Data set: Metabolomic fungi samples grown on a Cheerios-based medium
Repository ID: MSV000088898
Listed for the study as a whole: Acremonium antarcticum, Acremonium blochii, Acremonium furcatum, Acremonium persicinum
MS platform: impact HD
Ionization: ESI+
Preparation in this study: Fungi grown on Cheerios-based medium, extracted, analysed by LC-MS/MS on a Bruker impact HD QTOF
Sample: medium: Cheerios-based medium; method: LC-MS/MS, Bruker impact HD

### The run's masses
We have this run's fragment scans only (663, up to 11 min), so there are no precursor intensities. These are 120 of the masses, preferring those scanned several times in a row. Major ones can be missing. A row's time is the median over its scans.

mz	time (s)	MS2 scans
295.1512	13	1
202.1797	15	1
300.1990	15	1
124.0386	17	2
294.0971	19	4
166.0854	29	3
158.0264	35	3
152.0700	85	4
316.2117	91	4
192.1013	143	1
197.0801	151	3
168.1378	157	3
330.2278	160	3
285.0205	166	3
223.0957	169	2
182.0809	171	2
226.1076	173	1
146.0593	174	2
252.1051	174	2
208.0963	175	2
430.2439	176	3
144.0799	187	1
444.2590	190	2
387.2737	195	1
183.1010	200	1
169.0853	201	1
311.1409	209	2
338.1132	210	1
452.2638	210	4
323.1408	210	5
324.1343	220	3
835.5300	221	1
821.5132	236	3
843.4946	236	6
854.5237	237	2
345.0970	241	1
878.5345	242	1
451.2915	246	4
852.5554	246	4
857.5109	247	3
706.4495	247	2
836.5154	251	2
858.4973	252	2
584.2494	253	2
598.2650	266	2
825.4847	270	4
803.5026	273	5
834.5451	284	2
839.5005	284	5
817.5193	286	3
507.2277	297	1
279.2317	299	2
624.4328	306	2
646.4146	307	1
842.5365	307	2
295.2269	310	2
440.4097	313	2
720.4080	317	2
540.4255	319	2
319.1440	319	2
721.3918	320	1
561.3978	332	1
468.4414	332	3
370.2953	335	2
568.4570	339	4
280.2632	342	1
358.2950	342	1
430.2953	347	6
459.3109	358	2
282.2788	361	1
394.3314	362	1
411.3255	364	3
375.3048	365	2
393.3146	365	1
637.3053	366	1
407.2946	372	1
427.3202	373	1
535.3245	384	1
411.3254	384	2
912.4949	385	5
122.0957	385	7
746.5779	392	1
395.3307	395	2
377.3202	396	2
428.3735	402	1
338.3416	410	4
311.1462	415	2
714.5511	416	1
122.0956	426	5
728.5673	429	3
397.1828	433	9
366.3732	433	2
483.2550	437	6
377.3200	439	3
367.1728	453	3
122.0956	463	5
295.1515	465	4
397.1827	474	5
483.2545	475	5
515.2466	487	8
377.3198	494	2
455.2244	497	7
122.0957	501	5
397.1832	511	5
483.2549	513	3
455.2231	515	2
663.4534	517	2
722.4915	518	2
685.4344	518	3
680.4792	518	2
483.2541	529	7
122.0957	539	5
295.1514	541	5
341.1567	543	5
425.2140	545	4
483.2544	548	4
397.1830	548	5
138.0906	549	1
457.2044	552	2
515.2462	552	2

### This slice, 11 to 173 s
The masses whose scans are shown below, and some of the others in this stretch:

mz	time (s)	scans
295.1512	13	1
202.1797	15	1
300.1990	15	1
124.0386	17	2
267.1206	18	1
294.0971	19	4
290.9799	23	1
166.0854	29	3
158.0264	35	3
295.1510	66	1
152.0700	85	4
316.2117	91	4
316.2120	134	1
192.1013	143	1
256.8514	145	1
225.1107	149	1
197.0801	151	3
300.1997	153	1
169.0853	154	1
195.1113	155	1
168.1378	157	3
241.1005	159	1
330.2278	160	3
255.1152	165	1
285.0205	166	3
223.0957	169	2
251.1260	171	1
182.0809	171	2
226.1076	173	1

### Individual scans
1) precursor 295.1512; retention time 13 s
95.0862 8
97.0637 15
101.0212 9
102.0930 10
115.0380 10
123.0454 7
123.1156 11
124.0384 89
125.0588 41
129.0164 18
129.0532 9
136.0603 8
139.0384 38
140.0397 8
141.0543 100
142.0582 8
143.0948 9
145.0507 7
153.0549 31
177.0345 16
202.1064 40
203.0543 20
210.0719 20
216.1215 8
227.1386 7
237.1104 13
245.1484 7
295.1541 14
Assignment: Ion formula probably C14H24NaO5+. This spectrum alone may not be enough to confirm it.
Peaks:
  95.0862 C7H11+
  97.0637 C6H9O+
  101.0212 C2H6NaO3+
  115.0380 C5H7O3+
  123.1156 C9H15+
  125.0588 C7H9O2+
  129.0532 C6H9O3+
  139.0384 C7H7O3+
  141.0543 C7H9O3+
  153.0549 C8H9O3+
  295.1541 C14H24NaO5+ precursor
Possible structures for C14H24O5 [M+Na]+ (probability):
  CC(=O)OC1CC(C(C)(C)O)C(OC(C)=O)CC1C (0.17)
  CC(=O)OCC(C)C1OCC(OC(C)=O)C(C)C1C (0.03)
  CCC1(C(C)C)OC(OC(C)=O)C(OC(C)=O)C1C (0.03)
  not listed (0.77)

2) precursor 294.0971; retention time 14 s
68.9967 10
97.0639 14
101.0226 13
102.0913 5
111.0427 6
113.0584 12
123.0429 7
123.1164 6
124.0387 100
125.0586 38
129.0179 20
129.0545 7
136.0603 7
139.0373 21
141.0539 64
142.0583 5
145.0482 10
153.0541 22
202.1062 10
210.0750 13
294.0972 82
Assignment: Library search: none. Candidate ion formulas, none certain: C14H16NO6+ 0.83. The first would be C14H15NO6 as [M+H]+. Assuming C14H16NO6+: peaks explained: 210.0750 C10H12NO4+, 153.0541 C8H9O3+, 145.0482 C6H9O4+, 141.0539 C7H9O3+, 136.0603 C4H10NO4+, 129.0545 C6H9O3+, 129.0179 C5H5O4+, 125.0586 C7H9O2+, 124.0387 C6H6NO2+, 113.0584 C6H9O2+, 111.0427 C6H7O2+, 101.0226 C4H5O3+, 97.0639 C6H9O+, 68.9967 C3HO2+.

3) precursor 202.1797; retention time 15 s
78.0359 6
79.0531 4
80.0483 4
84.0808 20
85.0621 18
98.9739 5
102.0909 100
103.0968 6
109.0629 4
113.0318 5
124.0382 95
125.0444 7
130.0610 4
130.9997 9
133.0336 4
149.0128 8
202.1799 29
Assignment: Likely 4-Hydroxy-1-(2-hydroxyethyl)-2,2,6,6-tetramethylpiperidine, CC1(C)CC(O)CC(C)(C)N1CCO (C11H23NO2, [M+H]+). Class: Piperidines. A better scan would help confirm this.
Peaks:
  79.0531 C6H7+
  80.0483 C5H6N+
  84.0808 C5H10N+ tetrahydropyridinium (piperidine type)
  102.0909 C5H12NO+
  202.1799 C11H24NO2+ precursor
Possible structures for C11H23NO2 [M+H]+ (probability):
  4-Hydroxy-1-(2-hydroxyethyl)-2,2,6,6-tetramethylpiperidine, CC1(C)CC(O)CC(C)(C)N1CCO (0.73)
  1-hydroxy-2,2,6-trimethyl-6-propylpiperidin-4-ol, CCCC1(C)CC(O)CC(C)(C)N1O (0.03)
  not listed (0.24)

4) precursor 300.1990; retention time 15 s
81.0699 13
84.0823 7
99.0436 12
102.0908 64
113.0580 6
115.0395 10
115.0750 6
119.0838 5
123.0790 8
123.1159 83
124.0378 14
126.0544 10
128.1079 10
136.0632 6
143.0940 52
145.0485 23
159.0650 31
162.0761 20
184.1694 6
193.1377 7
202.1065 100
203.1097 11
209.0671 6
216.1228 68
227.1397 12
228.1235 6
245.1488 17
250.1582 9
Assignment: Probably not a sample metabolite as such: magnesium adduct ion, MgC12H31NO4Na+.

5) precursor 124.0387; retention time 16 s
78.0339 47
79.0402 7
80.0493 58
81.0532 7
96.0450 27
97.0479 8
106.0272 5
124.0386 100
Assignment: Ion formula probably C6H6NO2+. May be an in-source fragment.
Peaks:
  78.0339 C5H4N+
  80.0493 C5H6N+
  96.0450 C5H6NO+
  124.0386 C6H6NO2+ precursor

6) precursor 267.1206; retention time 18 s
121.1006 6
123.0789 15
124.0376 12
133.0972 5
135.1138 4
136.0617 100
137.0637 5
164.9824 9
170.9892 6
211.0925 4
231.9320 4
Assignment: Ion formula probably C10H15N6O3+.
Peaks:
  124.0376 C4H4N4O+•
  136.0617 C5H6N5+
  211.0925 C7H11N6O2+
Possible structures for C10H14N6O3 [M+H]+ (probability):
  2-(aminomethyl)-5-(6-aminopurin-9-yl)oxolane-3,4-diol, NCC1OC(n2cnc3c(N)ncnc32)C(O)C1O (0.09)
  2'-Amino-2'-deoxyadenosine, Nc1ncnc2c1ncn2C1OC(CO)C(O)C1N (0.06)
  not listed (0.85)

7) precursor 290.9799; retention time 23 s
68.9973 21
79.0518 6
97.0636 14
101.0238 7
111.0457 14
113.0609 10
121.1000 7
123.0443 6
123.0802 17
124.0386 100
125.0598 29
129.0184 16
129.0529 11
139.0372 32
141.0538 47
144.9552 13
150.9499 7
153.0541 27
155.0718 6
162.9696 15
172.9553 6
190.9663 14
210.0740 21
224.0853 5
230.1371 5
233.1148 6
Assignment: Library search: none. Formula: undetermined. Low-mass fragments fit 129.0184 C5H5O4+, 101.0238 C4H5O3+.

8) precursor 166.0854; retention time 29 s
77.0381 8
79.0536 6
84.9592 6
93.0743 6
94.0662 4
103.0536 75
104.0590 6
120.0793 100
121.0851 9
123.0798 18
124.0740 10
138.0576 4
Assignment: The ion is C9H12NO2+.

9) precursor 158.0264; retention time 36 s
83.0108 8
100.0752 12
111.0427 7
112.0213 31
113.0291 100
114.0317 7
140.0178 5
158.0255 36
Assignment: Likely formula C6H7NO2S ([M+H]+, ion C6H8NO2S+). A better scan would help confirm this.
Peaks:
  111.0427 C6H7O2+
  112.0213 C5H6NS+
  158.0255 C6H8NO2S+ precursor

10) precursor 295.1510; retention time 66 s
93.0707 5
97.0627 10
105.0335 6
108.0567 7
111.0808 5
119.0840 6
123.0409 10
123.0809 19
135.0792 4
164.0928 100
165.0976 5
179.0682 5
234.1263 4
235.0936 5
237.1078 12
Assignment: Likely Puromycin aminonucleoside, CN(C)c1ncnc2c1ncn2C1OC(CO)C(N)C1O (C12H18N6O3, [M+H]+).
Peaks:
  105.0335 C7H5O+
  111.0808 C7H11O+
  164.0928 C7H10N5+ (*n1cnc2c(N(C)C)ncnc21)
  235.0936 C9H11N6O2+
  237.1078 C9H13N6O2+
Possible structures for C12H18N6O3 [M+H]+ (probability):
  Puromycin aminonucleoside, CN(C)c1ncnc2c1ncn2C1OC(CO)C(N)C1O (0.79)
  CN(C)c1ncnc2c1ncn2C1OC(CO)C(O)C1N (0.05)
  not listed (0.16)

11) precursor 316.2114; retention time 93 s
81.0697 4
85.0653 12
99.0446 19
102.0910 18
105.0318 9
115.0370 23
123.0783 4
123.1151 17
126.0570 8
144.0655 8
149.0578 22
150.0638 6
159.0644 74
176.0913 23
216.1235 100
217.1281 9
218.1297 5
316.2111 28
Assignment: The ion is C16H30NO5+. A better scan would help confirm this.

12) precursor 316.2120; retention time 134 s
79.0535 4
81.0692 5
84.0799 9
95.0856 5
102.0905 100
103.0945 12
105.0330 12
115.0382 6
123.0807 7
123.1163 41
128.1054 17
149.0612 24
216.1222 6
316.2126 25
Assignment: Likely formula C16H29NO5 ([M+H]+, ion C16H30NO5+). Class: Fatty Acyls.
Peaks:
  79.0535 C6H7+
  81.0692 C6H9+
  84.0799 C5H10N+
  95.0856 C7H11+
  102.0905 C5H12NO+
  105.0330 C7H5O+
  115.0382 C5H7O3+
  123.1163 C9H15+
  216.1222 C10H18NO4+
  316.2126 C16H30NO5+ precursor
Possible structures for C16H29NO5 [M+H]+ (probability):
  COC(=O)CCC(=O)OCCN1C(C)(C)CC(O)CC1(C)C (0.21)
  COC(=O)CCC(=O)OC1CC(C)(C)N(CCO)C(C)(C)C1 (in silico) (0.06)
  not listed (0.73)

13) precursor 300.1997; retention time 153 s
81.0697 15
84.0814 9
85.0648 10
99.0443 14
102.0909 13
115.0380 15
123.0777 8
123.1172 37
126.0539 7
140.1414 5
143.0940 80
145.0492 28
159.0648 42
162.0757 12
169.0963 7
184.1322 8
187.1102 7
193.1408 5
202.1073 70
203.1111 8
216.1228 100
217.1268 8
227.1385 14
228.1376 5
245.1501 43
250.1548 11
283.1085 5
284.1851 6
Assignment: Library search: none. Formula: undetermined. Low-mass fragments fit 102.0909 C5H12NO+, 99.0443 C5H7O2+, 85.0648 C5H9O+, 81.0697 C6H9+.

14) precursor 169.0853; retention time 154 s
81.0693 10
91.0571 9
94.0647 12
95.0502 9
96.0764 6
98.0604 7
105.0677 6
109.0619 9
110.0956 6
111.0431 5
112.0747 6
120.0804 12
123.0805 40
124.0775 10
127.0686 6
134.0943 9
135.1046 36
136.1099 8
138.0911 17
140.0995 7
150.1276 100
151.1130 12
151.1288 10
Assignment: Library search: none. Formula: undetermined. Low-mass fragments fit 120.0804 C8H10N+, 98.0604 C5H8NO+, 94.0647 C6H8N+, 81.0693 C6H9+.

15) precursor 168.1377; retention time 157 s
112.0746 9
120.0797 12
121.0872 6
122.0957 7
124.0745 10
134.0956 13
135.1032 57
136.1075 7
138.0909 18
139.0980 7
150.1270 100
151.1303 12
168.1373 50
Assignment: Likely formula C10H17NO ([M+H]+, ion C10H18NO+).
Peaks:
  112.0746 C6H10NO+
  120.0797 C8H10N+
  122.0957 C8H12N+
  124.0745 C7H10NO+
  134.0956 C9H12N+
  135.1032 C9H13N+•
  138.0909 C8H12NO+
  150.1270 C10H16N+
  168.1373 C10H18NO+ precursor

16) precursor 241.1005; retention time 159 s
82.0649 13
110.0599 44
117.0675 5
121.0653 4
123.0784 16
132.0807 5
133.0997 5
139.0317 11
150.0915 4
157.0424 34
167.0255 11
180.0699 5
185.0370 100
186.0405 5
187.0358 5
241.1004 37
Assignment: Likely formula C11H16N2O2S ([M+H]+, ion C11H17N2O2S+).
Peaks:
  82.0649 C5H8N+
  110.0599 C6H8NO+
  121.0653 C8H9O+
  132.0807 C9H10N+
  139.0317 C6H7N2S+
  150.0915 C9H12NO+
  157.0424 C6H9N2OS+
  185.0370 C7H9N2O2S+
  241.1004 C11H17N2O2S+ precursor

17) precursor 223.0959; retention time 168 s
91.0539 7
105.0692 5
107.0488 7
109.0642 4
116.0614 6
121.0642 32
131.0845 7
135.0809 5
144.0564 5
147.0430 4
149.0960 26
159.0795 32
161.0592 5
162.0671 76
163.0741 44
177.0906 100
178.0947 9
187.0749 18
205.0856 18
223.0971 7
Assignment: Likely formula C12H14O4 ([M+H]+, ion C12H15O4+).
Peaks:
  91.0539 C7H7+
  105.0692 C8H9+
  107.0488 C7H7O+
  109.0642 C7H9O+
  121.0642 C8H9O+
  131.0845 C10H11+
  147.0430 C9H7O2+
  149.0960 C10H13O+
  159.0795 C11H11O+
  161.0592 C10H9O2+
  162.0671 C10H10O2+•
  163.0741 C10H11O2+
  177.0906 C11H13O2+
  187.0749 C12H11O2+
  205.0856 C12H13O3+
  223.0971 C12H15O4+ precursor

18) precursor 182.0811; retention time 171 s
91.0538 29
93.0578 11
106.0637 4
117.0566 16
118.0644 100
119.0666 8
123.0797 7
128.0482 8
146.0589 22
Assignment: Likely formula C9H11NO3 ([M+H]+, ion C9H12NO3+).
Peaks:
  91.0538 C7H7+
  93.0578 C6H7N+•
  117.0566 C8H7N+•
  118.0644 C8H8N+
  128.0482 C9H6N+
  146.0589 C9H8NO+
Possible structures for C9H11NO3 [M+H]+ (probability):
  O=C(O)c1ccccc1NCCO (0.23)
  not listed (0.77)

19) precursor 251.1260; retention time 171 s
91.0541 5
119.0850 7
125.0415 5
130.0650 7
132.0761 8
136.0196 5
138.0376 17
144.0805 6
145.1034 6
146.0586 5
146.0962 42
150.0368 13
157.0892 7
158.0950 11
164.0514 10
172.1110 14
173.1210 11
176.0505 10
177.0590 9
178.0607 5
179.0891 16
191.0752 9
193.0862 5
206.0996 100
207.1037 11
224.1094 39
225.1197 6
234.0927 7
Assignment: Ion formula probably C14H19O4+. A better scan would help confirm this. Some main peaks are unassigned, so the spectrum may be mixed.

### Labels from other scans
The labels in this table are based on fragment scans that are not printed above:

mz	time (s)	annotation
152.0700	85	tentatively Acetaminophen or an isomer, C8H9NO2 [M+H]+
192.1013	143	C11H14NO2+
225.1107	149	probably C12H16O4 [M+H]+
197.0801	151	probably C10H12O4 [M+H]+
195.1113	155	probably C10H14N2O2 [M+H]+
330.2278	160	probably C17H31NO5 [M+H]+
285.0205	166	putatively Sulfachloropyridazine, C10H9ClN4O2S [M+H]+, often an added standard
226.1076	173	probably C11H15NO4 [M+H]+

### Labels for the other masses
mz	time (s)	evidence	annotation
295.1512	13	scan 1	tentatively C14H24NaO5+
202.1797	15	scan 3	likely 4-Hydroxy-1-(2-hydroxyethyl)-2,2,6,6-tetramethylpiperidine, C11H23NO2 [M+H]+, usually a lab contaminant
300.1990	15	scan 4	probably a magnesium adduct ion
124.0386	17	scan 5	tentatively C6H6NO2+
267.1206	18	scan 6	tentatively C10H15N6O3+
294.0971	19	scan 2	unassigned
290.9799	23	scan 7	unassigned
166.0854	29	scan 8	probably C9H12NO2+
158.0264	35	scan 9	probably C6H7NO2S [M+H]+
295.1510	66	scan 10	likely Puromycin aminonucleoside, C12H18N6O3 [M+H]+
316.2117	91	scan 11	probably C16H30NO5+
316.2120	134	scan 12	probably C16H29NO5 [M+H]+
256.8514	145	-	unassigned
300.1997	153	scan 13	unassigned
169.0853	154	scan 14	unassigned
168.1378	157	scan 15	probably C10H17NO [M+H]+
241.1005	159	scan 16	probably C11H16N2O2S [M+H]+
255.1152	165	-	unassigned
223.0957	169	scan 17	probably C12H14O4 [M+H]+
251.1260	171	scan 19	tentatively C14H19O4+ (the spectrum may be mixed)
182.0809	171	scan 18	probably C9H11NO3 [M+H]+